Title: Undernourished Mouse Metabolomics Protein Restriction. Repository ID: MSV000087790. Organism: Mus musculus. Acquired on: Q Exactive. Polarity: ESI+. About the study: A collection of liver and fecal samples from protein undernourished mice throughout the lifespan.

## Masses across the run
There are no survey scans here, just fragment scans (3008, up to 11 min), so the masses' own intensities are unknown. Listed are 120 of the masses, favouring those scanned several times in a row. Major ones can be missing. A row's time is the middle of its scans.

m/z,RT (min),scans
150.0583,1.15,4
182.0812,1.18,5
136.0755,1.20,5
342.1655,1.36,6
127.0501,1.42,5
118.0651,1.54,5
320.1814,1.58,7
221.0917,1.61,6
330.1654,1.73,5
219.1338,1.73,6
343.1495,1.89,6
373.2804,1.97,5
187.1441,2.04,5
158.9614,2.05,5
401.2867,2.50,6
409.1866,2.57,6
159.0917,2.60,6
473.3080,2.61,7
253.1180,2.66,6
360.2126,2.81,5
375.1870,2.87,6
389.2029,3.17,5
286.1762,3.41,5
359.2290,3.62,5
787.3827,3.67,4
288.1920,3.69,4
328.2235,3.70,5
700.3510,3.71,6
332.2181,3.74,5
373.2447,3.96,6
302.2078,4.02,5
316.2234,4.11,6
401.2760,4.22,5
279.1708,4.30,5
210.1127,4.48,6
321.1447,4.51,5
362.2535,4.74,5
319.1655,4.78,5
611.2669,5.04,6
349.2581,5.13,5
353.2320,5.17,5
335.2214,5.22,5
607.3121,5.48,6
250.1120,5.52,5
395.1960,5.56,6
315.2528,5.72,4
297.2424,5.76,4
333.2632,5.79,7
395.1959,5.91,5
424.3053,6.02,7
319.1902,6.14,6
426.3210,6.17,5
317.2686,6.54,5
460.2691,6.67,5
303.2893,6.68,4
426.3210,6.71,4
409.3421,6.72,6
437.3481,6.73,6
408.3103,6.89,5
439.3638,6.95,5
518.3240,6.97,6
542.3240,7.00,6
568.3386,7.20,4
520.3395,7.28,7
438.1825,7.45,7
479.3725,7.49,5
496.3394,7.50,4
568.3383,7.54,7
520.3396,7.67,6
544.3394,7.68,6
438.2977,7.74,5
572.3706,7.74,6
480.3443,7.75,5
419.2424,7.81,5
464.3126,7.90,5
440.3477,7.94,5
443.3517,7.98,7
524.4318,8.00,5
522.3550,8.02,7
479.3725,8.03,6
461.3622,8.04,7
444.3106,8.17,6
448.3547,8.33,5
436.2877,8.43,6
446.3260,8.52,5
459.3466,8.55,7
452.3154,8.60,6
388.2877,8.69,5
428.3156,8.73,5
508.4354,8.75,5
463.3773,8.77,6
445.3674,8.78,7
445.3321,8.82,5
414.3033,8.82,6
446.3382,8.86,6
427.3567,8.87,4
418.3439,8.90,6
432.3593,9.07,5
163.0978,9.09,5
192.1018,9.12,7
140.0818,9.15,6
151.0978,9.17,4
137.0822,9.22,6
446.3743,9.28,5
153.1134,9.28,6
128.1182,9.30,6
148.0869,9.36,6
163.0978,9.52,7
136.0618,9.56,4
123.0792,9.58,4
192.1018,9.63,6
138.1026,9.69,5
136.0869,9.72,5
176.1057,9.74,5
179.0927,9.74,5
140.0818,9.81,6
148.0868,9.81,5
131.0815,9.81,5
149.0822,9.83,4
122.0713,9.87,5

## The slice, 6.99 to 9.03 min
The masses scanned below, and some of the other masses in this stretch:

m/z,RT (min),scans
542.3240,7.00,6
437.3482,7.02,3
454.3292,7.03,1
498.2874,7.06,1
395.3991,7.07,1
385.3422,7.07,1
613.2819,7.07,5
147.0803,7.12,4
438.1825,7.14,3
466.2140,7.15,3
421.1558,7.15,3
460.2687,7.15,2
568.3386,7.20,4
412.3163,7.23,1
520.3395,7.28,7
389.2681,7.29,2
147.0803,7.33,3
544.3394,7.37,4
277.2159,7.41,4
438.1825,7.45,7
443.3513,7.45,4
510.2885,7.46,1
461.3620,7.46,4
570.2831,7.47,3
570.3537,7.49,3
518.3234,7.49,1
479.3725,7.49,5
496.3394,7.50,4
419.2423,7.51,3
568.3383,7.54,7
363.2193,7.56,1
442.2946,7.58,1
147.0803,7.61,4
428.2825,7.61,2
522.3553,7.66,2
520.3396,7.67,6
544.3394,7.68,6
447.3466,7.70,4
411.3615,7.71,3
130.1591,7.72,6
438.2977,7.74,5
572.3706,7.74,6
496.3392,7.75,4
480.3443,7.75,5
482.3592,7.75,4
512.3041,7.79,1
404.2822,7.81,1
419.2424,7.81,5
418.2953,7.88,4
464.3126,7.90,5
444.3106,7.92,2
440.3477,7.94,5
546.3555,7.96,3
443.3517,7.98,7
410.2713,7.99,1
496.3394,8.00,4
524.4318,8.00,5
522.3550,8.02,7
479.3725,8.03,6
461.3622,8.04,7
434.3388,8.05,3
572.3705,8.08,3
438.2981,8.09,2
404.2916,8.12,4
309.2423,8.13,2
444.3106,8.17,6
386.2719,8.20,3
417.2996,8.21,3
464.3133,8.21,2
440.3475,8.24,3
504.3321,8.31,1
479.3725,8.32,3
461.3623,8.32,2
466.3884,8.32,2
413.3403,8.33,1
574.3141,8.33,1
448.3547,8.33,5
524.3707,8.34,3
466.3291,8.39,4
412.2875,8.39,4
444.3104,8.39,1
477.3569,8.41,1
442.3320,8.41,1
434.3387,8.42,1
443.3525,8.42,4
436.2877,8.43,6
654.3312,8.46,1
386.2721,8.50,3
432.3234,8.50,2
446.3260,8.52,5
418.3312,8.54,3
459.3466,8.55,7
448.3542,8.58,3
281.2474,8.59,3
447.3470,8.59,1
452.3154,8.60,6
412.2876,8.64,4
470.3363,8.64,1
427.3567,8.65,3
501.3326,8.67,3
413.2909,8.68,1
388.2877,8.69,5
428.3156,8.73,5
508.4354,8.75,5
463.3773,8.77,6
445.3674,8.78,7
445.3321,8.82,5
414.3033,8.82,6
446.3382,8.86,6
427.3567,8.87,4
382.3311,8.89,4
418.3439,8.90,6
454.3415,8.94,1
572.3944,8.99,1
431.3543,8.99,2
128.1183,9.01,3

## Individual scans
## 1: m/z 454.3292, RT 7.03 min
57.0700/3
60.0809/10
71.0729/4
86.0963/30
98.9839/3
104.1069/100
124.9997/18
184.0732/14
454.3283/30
Probably LPC O-14:0, C22H48NO6P, as [M+H]+.
Assigned peaks: 60.0809 C3H10N+ | 86.0963 C5H12N+ | 104.1069 C5H14NO+ | 124.9997 C2H6O4P+ | 184.0732 C5H15NO4P+ | 454.3283 C22H49NO6P+ precursor

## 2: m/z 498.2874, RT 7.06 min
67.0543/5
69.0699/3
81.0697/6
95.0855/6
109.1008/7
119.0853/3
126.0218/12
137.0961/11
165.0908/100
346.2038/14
Composition C26H44NO6S+; not identified further.
Assigned peaks: 67.0543 C5H7+ | 81.0697 C6H9+ | 95.0855 C7H11+ | 109.1008 C8H13+ | 126.0218 C2H8NO3S+ | 137.0961 C9H13O+ | 165.0908 C10H13O2+ | 346.2038 C17H32NO4S+ loss of C9H12O2

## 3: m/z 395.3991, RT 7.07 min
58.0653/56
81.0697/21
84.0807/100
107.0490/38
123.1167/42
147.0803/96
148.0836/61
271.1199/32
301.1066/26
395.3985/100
Tentatively N-(2,2,6,6-tetramethylpiperidin-4-yl)hexadecanamide, CCCCCCCCCCCCCCCC(=O)NC1CC(C)(C)NC(C)(C)C1 or a related isomer (C25H50N2O, [M+H]+). Class: Fatty Acyls. This scan alone may not settle the call.
Assigned peaks: 58.0653 C3H8N+ | 81.0697 C6H9+ | 84.0807 C5H10N+ | 107.0490 C7H7O+ | 123.1167 C9H15+ | 395.3985 C25H51N2O+ precursor

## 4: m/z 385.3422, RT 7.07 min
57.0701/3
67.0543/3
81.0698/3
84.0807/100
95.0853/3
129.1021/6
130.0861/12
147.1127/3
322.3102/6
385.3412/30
Likely formula C22H44N2O3 ([M+H]+, ion C22H45N2O3+).
Assigned peaks: 84.0807 C5H10N+ | 129.1021 C6H13N2O+ | 130.0861 C6H12NO2+ | 322.3102 C21H40NO+ loss of CH5NO2 | 385.3412 C22H45N2O3+ precursor
Candidates for C22H44N2O3 [M+H]+, with the chance of each: 2-amino-6-(hexadecanoylamino)hexanoic acid, CCCCCCCCCCCCCCCC(=O)NCCCCC(N)C(=O)O (0.18) | Lys-C16:0, CCCCCCCCCCCCCCCC(=O)NC(CCCCN)C(=O)O (0.12) | none of these (0.70)

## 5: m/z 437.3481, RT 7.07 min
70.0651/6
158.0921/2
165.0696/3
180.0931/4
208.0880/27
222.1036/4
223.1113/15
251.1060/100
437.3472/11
Ion formula probably C24H45N4O3+. This scan alone may not settle the call. Much of the strong signal is not assigned to this ion.

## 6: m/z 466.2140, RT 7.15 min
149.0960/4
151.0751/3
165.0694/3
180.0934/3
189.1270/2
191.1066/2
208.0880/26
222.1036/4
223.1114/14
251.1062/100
Ranked ion formulas (unconfirmed): C27H33NO4P+ 0.19. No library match.

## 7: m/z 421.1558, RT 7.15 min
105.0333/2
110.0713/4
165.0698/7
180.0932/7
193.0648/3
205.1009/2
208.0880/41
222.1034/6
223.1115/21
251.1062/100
Ranked ion formulas (unconfirmed): C25H26O4P+ 0.79. Top candidate: [M+H]+ of C25H25O4P. If C25H26O4P+: assigned product ions: 223.1115 C16H15O+, 165.0698 C13H9+. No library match.

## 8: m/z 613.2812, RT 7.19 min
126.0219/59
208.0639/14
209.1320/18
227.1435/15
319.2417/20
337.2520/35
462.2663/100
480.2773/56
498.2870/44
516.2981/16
Composition C26H49N2O10S2+; not identified further.
Assigned peaks: 126.0219 C2H8NO3S+ | 208.0639 C7H14NO4S+ | 227.1435 C16H19O+ | 516.2981 C26H46NO7S+ loss of H3NO3S

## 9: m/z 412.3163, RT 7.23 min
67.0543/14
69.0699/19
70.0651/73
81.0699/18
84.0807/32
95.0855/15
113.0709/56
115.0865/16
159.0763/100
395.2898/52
Probably FA 16:1 amide of citrulline, C22H41N3O4, as [M+H]+.
Assigned peaks: 67.0543 C5H7+ | 69.0699 C5H9+ | 70.0651 C4H8N+ | 81.0699 C6H9+ | 84.0807 C5H10N+ | 95.0855 C7H11+ | 113.0709 C5H9N2O+ | 115.0865 C5H11N2O+ | 159.0763 C6H11N2O3+ | 395.2898 C22H39N2O4+ loss of NH3

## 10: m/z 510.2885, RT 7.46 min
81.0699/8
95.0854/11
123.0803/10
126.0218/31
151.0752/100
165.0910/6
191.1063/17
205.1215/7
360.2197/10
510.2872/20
Ion formula probably C27H44NO6S+.
Assigned peaks: 81.0699 C6H9+ | 95.0854 C7H11+ | 123.0803 C8H11O+ | 126.0218 C2H8NO3S+ | 151.0752 C9H11O2+ | 165.0910 C10H13O2+ | 191.1063 C12H15O2+ | 205.1215 C13H17O2+ | 360.2197 C18H34NO4S+ loss of C9H10O2 | 510.2872 C27H44NO6S+ precursor

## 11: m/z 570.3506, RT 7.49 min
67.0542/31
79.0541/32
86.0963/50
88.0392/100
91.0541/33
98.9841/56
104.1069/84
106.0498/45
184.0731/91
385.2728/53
Low-mass fragments fit 106.0498 C3H8NO3+, 104.1069 C5H14NO+, 91.0541 C7H7+, 88.0392 C3H6NO2+, 86.0963 C5H12N+, 79.0541 C6H7+, 67.0542 C5H7+. Ranked ion formulas (unconfirmed): C30H49N3NaO6+ 0.28. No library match.

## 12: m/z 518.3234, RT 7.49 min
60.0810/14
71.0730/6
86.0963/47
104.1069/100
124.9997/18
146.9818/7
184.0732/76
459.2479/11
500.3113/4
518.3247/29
Probably LPC 16:0, C24H50NO7P, as [M+Na]+. Another ion of the same compound would help confirm this.
Assigned peaks: 60.0810 C3H10N+ | 86.0963 C5H12N+ | 104.1069 C5H14NO+ | 146.9818 C2H5NaO4P+ | 459.2479 C21H41NaO7P+ loss of C3H9N | 518.3247 C24H50NNaO7P+ precursor

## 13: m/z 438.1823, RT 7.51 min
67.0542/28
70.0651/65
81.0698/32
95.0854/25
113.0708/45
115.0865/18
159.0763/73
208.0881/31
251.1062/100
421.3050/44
Low-mass fragments fit 159.0763 C6H11N2O3+, 115.0865 C5H11N2O+, 113.0708 C5H9N2O+, 95.0854 C7H11+, 81.0698 C6H9+, 70.0651 C4H8N+, 67.0542 C5H7+. Formula: undetermined. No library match.

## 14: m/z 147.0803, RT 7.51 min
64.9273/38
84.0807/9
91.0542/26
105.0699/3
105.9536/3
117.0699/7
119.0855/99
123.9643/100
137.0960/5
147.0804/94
Composition C10H11O+; not identified further.

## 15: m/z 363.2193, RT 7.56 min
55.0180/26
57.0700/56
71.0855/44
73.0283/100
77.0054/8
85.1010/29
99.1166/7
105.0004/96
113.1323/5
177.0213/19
Ion formula probably C18H35O5S+.
Assigned peaks: 55.0180 C3H3O+ | 57.0700 C4H9+ | 71.0855 C5H11+ | 73.0283 C3H5O2+ | 77.0054 C2H5OS+ | 85.1010 C6H13+ | 99.1166 C7H15+ | 105.0004 C3H5O2S+ | 113.1323 C8H17+ | 177.0213 C6H9O4S+ loss of C12H26O
Candidates for C18H34O5S [M+H]+, with the chance of each: CCCCCCCCCCCCOC(=O)CCS(=O)CCC(=O)O (in silico) (0.17) | none of these (0.83)

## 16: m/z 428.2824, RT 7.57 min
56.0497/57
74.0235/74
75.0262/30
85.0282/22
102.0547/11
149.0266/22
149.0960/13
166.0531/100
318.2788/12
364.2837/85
Likely formula C23H41NO4S ([M+H]+, ion C23H42NO4S+).
Assigned peaks: 56.0497 C3H6N+ | 74.0235 C2H4NO2+ | 85.0282 C4H5O2+ | 102.0547 C4H8NO2+ | 149.0266 C5H9O3S+ | 149.0960 C10H13O+ | 166.0531 C5H12NO3S+ | 318.2788 C21H36NO+ loss of C2H6O3S | 364.2837 C22H38NO3+ loss of CH4OS

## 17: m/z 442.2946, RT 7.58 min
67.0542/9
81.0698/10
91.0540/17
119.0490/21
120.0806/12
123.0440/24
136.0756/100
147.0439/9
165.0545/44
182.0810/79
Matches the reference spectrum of FA 18:3 amide of tyrosine: C27H39NO4, ion [M+H]+.
Assigned peaks: 81.0698 C6H9+ | 91.0540 C7H7+ | 119.0490 C8H7O+ | 120.0806 C8H10N+ | 123.0440 C7H7O2+ | 136.0756 C8H10NO+ | 147.0439 C9H7O2+ | 165.0545 C9H9O3+ | 182.0810 C9H12NO3+

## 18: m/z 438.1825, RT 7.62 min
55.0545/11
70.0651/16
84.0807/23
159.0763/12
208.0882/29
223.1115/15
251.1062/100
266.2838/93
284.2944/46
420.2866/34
Low-mass fragments fit 159.0763 C6H11N2O3+, 84.0807 C5H10N+, 70.0651 C4H8N+, 55.0545 C4H7+. Formula: undetermined. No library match.

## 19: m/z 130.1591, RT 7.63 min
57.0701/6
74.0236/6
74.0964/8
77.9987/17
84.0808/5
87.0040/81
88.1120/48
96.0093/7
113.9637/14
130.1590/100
Composition C8H20N+; not identified further.

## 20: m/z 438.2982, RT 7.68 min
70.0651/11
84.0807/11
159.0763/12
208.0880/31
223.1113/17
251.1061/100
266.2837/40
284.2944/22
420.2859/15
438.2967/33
Ion formula probably C21H45NO6P+.

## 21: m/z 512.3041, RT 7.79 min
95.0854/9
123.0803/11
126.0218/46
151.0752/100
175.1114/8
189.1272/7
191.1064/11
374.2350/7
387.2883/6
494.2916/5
Likely formula C27H45NO6S ([M+H]+, ion C27H46NO6S+).
Assigned peaks: 95.0854 C7H11+ | 123.0803 C8H11O+ | 126.0218 C2H8NO3S+ | 151.0752 C9H11O2+ | 175.1114 C12H15O+ | 189.1272 C13H17O+ | 191.1064 C12H15O2+ | 374.2350 C19H36NO4S+ loss of C8H10O2 | 387.2883 C25H39O3+ loss of C2H7NO3S | 494.2916 C27H44NO5S+ loss of H2O
Candidates for C27H45NO6S [M+H]+, with the chance of each: Cc1c(O)cc2c(c1C)OC(C)(CCCC(C)CCCC(C)CCC(=O)NCCS(=O)(=O)O)CC2 (in silico) (0.13) | none of these (0.87)

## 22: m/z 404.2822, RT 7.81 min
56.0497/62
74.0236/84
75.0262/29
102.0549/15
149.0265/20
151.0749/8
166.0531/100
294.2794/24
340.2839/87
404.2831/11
Likely formula C21H41NO4S ([M+H]+, ion C21H42NO4S+). Class: Carboxylic acids and derivatives.
Assigned peaks: 56.0497 C3H6N+ | 74.0236 C2H4NO2+ | 102.0549 C4H8NO2+ | 149.0265 C5H9O3S+ | 151.0749 C9H11O2+ | 166.0531 C5H12NO3S+ | 294.2794 C19H36NO+ loss of C2H6O3S | 340.2839 C20H38NO3+ loss of CH4OS | 404.2831 C21H42NO4S+ precursor
Candidates for C21H41NO4S [M+H]+, with the chance of each: 2-(hexadecanoylamino)-4-methylsulfinylbutanoic acid, CCCCCCCCCCCCCCCC(=O)NC(CCS(C)=O)C(=O)O (in silico) (0.16) | none of these (0.84)

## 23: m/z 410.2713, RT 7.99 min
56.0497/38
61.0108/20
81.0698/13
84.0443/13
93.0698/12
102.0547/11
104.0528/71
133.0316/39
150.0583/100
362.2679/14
Likely formula C23H39NO3S ([M+H]+, ion C23H40NO3S+).
Assigned peaks: 56.0497 C3H6N+ | 61.0108 C2H5S+ | 81.0698 C6H9+ | 84.0443 C4H6NO+ | 93.0698 C7H9+ | 102.0547 C4H8NO2+ | 104.0528 C4H10NS+ | 133.0316 C5H9O2S+ | 150.0583 C5H12NO2S+ | 362.2679 C22H36NO3+ loss of CH4S

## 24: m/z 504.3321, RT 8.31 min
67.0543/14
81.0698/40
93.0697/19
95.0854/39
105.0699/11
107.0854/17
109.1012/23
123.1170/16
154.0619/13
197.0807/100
Ion formula probably C29H46NO6+.
Assigned peaks: 67.0543 C5H7+ | 81.0698 C6H9+ | 93.0697 C7H9+ | 95.0854 C7H11+ | 105.0699 C8H9+ | 107.0854 C8H11+ | 109.1012 C8H13+ | 123.1170 C9H15+ | 154.0619 C8H10O3+• | 197.0807 C10H13O4+

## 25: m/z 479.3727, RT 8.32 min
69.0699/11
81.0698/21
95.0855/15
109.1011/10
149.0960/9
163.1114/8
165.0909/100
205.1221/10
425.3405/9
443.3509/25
Composition C29H51O5+; not identified further.
Assigned peaks: 69.0699 C5H9+ | 81.0698 C6H9+ | 95.0855 C7H11+ | 109.1011 C8H13+ | 149.0960 C10H13O+ | 163.1114 C11H15O+ | 165.0909 C10H13O2+ | 205.1221 C13H17O2+ | 425.3405 C29H45O2+ loss of 3 H2O | 443.3509 C29H47O3+ loss of 2 H2O

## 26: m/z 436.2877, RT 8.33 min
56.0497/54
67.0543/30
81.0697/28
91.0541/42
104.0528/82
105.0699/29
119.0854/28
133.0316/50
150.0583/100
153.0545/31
Likely formula C25H41NO3S ([M+H]+, ion C25H42NO3S+).
Assigned peaks: 56.0497 C3H6N+ | 67.0543 C5H7+ | 81.0697 C6H9+ | 91.0541 C7H7+ | 104.0528 C4H10NS+ | 105.0699 C8H9+ | 119.0854 C9H11+ | 133.0316 C5H9O2S+ | 150.0583 C5H12NO2S+ | 153.0545 C8H9O3+

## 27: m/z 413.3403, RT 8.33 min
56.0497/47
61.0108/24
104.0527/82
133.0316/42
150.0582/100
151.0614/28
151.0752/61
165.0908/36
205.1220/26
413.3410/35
Ion formula probably C28H45O2+. This scan alone may not settle the call. Much of the strong signal is not assigned to this ion.

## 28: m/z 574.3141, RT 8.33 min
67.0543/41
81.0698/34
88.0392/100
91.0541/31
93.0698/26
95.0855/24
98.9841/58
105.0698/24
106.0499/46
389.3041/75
Tentatively the lipid LPS 22:4 (C28H48NO9P, [M+H]+).
Assigned peaks: 67.0543 C5H7+ | 81.0698 C6H9+ | 88.0392 C3H6NO2+ | 91.0541 C7H7+ | 93.0698 C7H9+ | 95.0855 C7H11+ | 98.9841 H4O4P+ | 105.0698 C8H9+ | 106.0499 C3H8NO3+ | 389.3041 C25H41O3+ loss of C3H8NO6P

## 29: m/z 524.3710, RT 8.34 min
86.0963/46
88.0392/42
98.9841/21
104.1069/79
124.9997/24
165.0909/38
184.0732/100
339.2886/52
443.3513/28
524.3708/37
lysophosphatidylcholine; LPC 18:0; C26H54NO7P; [M+H]+. The spectrum gives chain length, not branching or attachment site.
Assigned peaks: 86.0963 C5H12N+ | 88.0392 C3H6NO2+ | 98.9841 H4O4P+ | 104.1069 C5H14NO+ | 124.9997 C2H6O4P+ | 165.0909 C10H13O2+ | 184.0732 C5H15NO4P+ | 339.2886 C21H39O3+ | 524.3708 C26H55NO7P+ precursor

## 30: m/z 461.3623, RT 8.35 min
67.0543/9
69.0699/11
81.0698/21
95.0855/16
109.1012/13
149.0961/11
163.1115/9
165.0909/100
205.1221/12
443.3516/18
Composition C29H49O4+; not identified further.
Assigned peaks: 67.0543 C5H7+ | 69.0699 C5H9+ | 81.0698 C6H9+ | 95.0855 C7H11+ | 109.1012 C8H13+ | 149.0961 C10H13O+ | 163.1115 C11H15O+ | 165.0909 C10H13O2+ | 205.1221 C13H17O2+ | 443.3516 C29H47O3+ loss of H2O

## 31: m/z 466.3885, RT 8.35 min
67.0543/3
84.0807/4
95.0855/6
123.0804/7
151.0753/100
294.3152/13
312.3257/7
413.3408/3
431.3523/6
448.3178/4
Level 4: C28H52NO4+.
Assigned peaks: 84.0807 C5H10N+ | 95.0855 C7H11+ | 123.0804 C8H11O+ | 151.0753 C9H11O2+ | 294.3152 C20H40N+ loss of C8H12O4 | 312.3257 C20H42NO+ loss of C8H10O3 | 431.3523 C28H47O3+ loss of H2O + NH3

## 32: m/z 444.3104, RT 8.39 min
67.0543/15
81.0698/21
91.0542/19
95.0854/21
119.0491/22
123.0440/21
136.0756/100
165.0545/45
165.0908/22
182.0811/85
Tentatively the lipid FA 18:2 amide of tyrosine (C27H41NO4, [M+H]+).
Assigned peaks: 67.0543 C5H7+ | 81.0698 C6H9+ | 91.0542 C7H7+ | 95.0854 C7H11+ | 119.0491 C8H7O+ | 123.0440 C7H7O2+ | 136.0756 C8H10NO+ | 165.0545 C9H9O3+ | 165.0908 C10H13O2+ | 182.0811 C9H12NO3+

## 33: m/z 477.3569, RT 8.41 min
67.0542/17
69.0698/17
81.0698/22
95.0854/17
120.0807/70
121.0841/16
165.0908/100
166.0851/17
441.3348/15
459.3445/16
Precursor loses 2 H2O to 441.3348. Low-mass fragments fit 120.0807 C8H10N+, 95.0854 C7H11+, 81.0698 C6H9+, 69.0698 C5H9+, 67.0542 C5H7+. Formula: undetermined. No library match.

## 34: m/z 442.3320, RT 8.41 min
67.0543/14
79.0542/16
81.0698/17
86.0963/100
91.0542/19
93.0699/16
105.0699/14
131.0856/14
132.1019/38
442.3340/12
Likely formula C28H43NO3 ([M+H]+, ion C28H44NO3+).
Assigned peaks: 67.0543 C5H7+ | 79.0542 C6H7+ | 81.0698 C6H9+ | 86.0963 C5H12N+ | 91.0542 C7H7+ | 93.0699 C7H9+ | 105.0699 C8H9+ | 131.0856 C10H11+ | 132.1019 C6H14NO2+ | 442.3340 C28H44NO3+ precursor

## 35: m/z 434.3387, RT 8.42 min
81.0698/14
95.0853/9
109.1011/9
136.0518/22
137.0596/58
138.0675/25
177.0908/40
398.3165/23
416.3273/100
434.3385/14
Precursor loses H2O to 416.3273, 2 H2O to 398.3165. Ranked ion formulas (unconfirmed): C25H44N3O3+ 0.65. Top candidate: [M+H]+ of C25H43N3O3. If C25H44N3O3+: assigned ions: 416.3273 C25H42N3O2+, 398.3165 C25H40N3O+, 177.0908 C11H13O2+, 137.0596 C8H9O2+, 109.1011 C8H13+, 95.0853 C7H11+, 81.0698 C6H9+. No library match.

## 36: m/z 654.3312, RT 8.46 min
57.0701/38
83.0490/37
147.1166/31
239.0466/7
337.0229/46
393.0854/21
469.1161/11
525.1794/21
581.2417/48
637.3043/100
[M+NH4]+ of C33H50O8P2; best candidate, uncertain: CC(C)(C)c1ccc(OP2(=O)OCC3(CO2)COP(=O)(Oc2ccc(C(C)(C)C)cc2C(C)(C)C)OC3)c(C(C)(C)C)c1.
Assigned peaks: 57.0701 C4H9+ | 83.0490 C5H7O+ | 147.1166 C11H15+ | 239.0466 C11H12O4P+ | 337.0229 C11H15O8P2+ | 393.0854 C15H23O8P2+ | 469.1161 C21H27O8P2+ loss of C12H27N | 525.1794 C25H35O8P2+ loss of C8H19N | 581.2417 C29H43O8P2+ loss of C4H11N | 637.3043 C33H51O8P2+ loss of NH3
Candidates for C33H50O8P2 [M+NH4]+, with the chance of each: CC(C)(C)c1ccc(OP2(=O)OCC3(CO2)COP(=O)(Oc2ccc(C(C)(C)C)cc2C(C)(C)C)OC3)c(C(C)(C)C)c1 (0.51) | none of these (0.49)

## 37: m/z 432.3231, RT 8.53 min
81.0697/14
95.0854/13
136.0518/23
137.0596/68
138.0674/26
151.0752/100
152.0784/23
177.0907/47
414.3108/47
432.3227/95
Low-mass fragments fit 95.0854 C7H11+, 81.0697 C6H9+. Ranked ion formulas (unconfirmed): C25H42N3O3+ 0.42. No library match.

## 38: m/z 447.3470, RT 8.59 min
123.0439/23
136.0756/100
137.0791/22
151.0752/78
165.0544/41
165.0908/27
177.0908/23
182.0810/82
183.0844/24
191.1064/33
Composition C28H47O4+; not identified further. This scan alone may not settle the call.
Assigned peaks: 123.0439 C7H7O2+ | 151.0752 C9H11O2+ | 165.0544 C9H9O3+ | 165.0908 C10H13O2+ | 177.0908 C11H13O2+ | 191.1064 C12H15O2+

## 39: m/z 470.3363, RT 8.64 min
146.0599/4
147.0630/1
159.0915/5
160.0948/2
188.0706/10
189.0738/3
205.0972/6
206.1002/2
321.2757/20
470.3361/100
Low-mass fragments fit 159.0915 C10H11N2+. Formula: undetermined. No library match.

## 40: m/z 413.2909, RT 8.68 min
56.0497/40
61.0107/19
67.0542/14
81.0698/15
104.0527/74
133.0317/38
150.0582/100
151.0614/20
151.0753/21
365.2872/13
Tentatively the lipid FA 18:2 amide of methionine (C23H41NO3S, [M+H]+). What was isolated is the M+1 isotope of that ion.

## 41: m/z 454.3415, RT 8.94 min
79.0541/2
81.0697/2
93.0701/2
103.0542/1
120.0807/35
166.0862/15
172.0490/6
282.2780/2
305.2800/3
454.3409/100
Low-mass fragments fit 120.0807 C8H10N+, 93.0701 C7H9+, 81.0697 C6H9+, 79.0541 C6H7+. Formula: undetermined. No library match.

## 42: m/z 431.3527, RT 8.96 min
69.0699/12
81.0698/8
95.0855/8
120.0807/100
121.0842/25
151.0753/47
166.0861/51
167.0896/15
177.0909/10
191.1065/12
Low-mass fragments fit 120.0807 C8H10N+, 95.0855 C7H11+, 81.0698 C6H9+, 69.0699 C5H9+. Formula: undetermined. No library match.

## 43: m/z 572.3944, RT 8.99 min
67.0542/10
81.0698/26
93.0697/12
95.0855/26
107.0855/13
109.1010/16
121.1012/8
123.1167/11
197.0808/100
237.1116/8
Likely formula C34H50O6 ([M+NH4]+, ion C34H54NO6+).
Assigned peaks: 67.0542 C5H7+ | 81.0698 C6H9+ | 93.0697 C7H9+ | 95.0855 C7H11+ | 107.0855 C8H11+ | 109.1010 C8H13+ | 121.1012 C9H13+ | 123.1167 C9H15+ | 197.0808 C10H13O4+ | 237.1116 C13H17O4+

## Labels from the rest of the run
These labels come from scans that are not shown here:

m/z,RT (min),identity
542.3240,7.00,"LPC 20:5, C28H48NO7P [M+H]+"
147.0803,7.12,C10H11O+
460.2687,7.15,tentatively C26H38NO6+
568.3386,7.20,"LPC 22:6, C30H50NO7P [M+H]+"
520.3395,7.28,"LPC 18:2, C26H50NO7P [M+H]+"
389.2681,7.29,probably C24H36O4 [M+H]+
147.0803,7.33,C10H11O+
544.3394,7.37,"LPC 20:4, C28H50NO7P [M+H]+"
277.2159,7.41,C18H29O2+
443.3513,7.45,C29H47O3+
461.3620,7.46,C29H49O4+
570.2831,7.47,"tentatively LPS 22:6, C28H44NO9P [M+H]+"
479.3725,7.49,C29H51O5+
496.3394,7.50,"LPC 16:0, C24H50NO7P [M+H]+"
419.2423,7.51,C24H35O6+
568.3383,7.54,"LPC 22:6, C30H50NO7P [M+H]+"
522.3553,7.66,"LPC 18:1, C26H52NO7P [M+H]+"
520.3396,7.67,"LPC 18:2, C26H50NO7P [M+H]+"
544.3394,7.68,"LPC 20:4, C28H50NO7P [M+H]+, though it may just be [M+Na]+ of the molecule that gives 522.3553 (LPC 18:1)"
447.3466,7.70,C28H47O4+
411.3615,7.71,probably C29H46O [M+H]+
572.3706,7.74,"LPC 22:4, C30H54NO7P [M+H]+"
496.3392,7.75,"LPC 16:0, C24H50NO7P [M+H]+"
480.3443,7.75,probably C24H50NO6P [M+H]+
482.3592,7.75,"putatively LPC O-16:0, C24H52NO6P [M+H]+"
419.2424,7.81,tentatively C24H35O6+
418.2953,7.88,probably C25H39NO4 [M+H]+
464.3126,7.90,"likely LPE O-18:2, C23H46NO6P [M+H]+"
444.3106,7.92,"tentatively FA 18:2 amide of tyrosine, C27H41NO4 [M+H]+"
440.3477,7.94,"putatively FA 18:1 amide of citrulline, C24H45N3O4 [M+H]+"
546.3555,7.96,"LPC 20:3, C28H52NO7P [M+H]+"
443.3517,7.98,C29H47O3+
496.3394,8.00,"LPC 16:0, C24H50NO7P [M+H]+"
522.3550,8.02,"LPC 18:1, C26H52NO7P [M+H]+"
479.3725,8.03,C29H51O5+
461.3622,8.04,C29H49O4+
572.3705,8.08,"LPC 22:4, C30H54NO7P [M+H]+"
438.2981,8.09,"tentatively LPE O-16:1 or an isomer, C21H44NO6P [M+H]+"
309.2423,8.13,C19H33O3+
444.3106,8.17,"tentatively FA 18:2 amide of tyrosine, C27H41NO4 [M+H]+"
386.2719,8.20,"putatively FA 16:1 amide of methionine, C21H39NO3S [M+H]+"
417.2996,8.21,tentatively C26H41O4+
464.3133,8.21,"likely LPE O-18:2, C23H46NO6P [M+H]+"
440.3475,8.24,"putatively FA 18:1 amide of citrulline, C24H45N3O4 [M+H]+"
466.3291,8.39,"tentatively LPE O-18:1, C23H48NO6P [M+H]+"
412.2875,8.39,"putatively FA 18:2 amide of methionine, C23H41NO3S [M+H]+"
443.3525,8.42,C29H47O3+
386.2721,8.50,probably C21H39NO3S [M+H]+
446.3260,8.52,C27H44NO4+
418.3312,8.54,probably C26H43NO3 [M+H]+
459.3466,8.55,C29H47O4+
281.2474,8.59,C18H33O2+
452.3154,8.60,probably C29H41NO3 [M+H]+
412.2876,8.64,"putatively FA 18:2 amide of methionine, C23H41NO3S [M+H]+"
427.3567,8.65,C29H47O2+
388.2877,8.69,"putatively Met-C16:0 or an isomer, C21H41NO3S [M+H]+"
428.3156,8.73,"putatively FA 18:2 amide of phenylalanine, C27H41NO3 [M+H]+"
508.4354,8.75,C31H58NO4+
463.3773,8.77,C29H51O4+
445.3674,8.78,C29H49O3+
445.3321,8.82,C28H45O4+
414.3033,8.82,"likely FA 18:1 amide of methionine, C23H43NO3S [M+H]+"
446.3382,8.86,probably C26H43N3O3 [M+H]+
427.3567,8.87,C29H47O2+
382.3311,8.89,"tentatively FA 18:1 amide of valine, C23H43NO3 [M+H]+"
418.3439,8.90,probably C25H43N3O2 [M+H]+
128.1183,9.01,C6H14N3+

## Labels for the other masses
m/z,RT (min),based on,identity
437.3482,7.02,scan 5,tentatively C24H45N4O3+ (the spectrum may be mixed)
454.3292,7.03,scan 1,"likely LPC O-14:0, C22H48NO6P [M+H]+"
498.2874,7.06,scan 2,C26H44NO6S+
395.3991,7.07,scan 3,"tentatively N-(2,2,6,6-tetramethylpiperidin-4-yl)hexadecanamide or an isomer, C25H50N2O [M+H]+, usually a lab contaminant"
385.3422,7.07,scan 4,probably C22H44N2O3 [M+H]+
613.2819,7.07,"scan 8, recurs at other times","C26H49N2O10S2+ (perhaps background, or a peak's tail)"
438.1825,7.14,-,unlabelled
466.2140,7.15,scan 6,unlabelled
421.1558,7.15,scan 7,unlabelled
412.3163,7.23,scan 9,"likely FA 16:1 amide of citrulline, C22H41N3O4 [M+H]+"
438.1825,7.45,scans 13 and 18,unlabelled
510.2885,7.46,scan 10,tentatively C27H44NO6S+
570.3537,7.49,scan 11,unlabelled
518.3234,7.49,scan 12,"likely LPC 16:0, C24H50NO7P [M+Na]+"
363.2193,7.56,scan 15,tentatively C18H35O5S+
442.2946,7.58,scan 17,"putatively FA 18:3 amide of tyrosine, C27H39NO4 [M+H]+"
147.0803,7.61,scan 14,probably C10H11O+
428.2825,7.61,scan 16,probably C23H41NO4S [M+H]+
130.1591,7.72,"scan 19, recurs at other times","probably C8H20N+ (perhaps background, or a peak's tail)"
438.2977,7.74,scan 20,tentatively C21H45NO6P+
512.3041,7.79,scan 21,probably C27H45NO6S [M+H]+
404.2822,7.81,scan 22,probably C21H41NO4S [M+H]+
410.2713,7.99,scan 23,probably C23H39NO3S [M+H]+
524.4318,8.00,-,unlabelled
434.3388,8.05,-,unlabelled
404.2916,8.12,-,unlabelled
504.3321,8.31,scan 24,tentatively C29H46NO6+
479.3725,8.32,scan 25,C29H51O5+
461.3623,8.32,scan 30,C29H49O4+
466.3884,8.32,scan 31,C28H52NO4+
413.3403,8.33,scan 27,tentatively C28H45O2+ (the spectrum may be mixed)
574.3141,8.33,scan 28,"tentatively LPS 22:4, C28H48NO9P [M+H]+"
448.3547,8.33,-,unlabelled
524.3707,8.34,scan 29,"LPC 18:0, C26H54NO7P [M+H]+"
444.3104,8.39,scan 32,"tentatively FA 18:2 amide of tyrosine, C27H41NO4 [M+H]+"
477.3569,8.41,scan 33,unlabelled
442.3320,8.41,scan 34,probably C28H43NO3 [M+H]+
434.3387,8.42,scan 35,unlabelled
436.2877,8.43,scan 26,probably C25H41NO3S [M+H]+
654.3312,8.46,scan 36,"tentatively CC(C)(C)c1ccc(OP2(=O)OCC3(CO2)COP(=O)(Oc2ccc(C(C)(C)C)cc2C(C)(C)C)OC3)c(C(C)(C)C)c1, C33H50O8P2 [M+NH4]+, usually a lab contaminant"
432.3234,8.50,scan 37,unlabelled
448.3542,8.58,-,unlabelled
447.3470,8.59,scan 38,probably C28H47O4+
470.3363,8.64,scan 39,unlabelled
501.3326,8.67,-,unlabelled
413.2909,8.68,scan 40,perhaps an isotope peak of C23H42NO3S+
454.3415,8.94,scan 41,unlabelled
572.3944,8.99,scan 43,probably C34H50O6 [M+NH4]+
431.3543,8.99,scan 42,unlabelled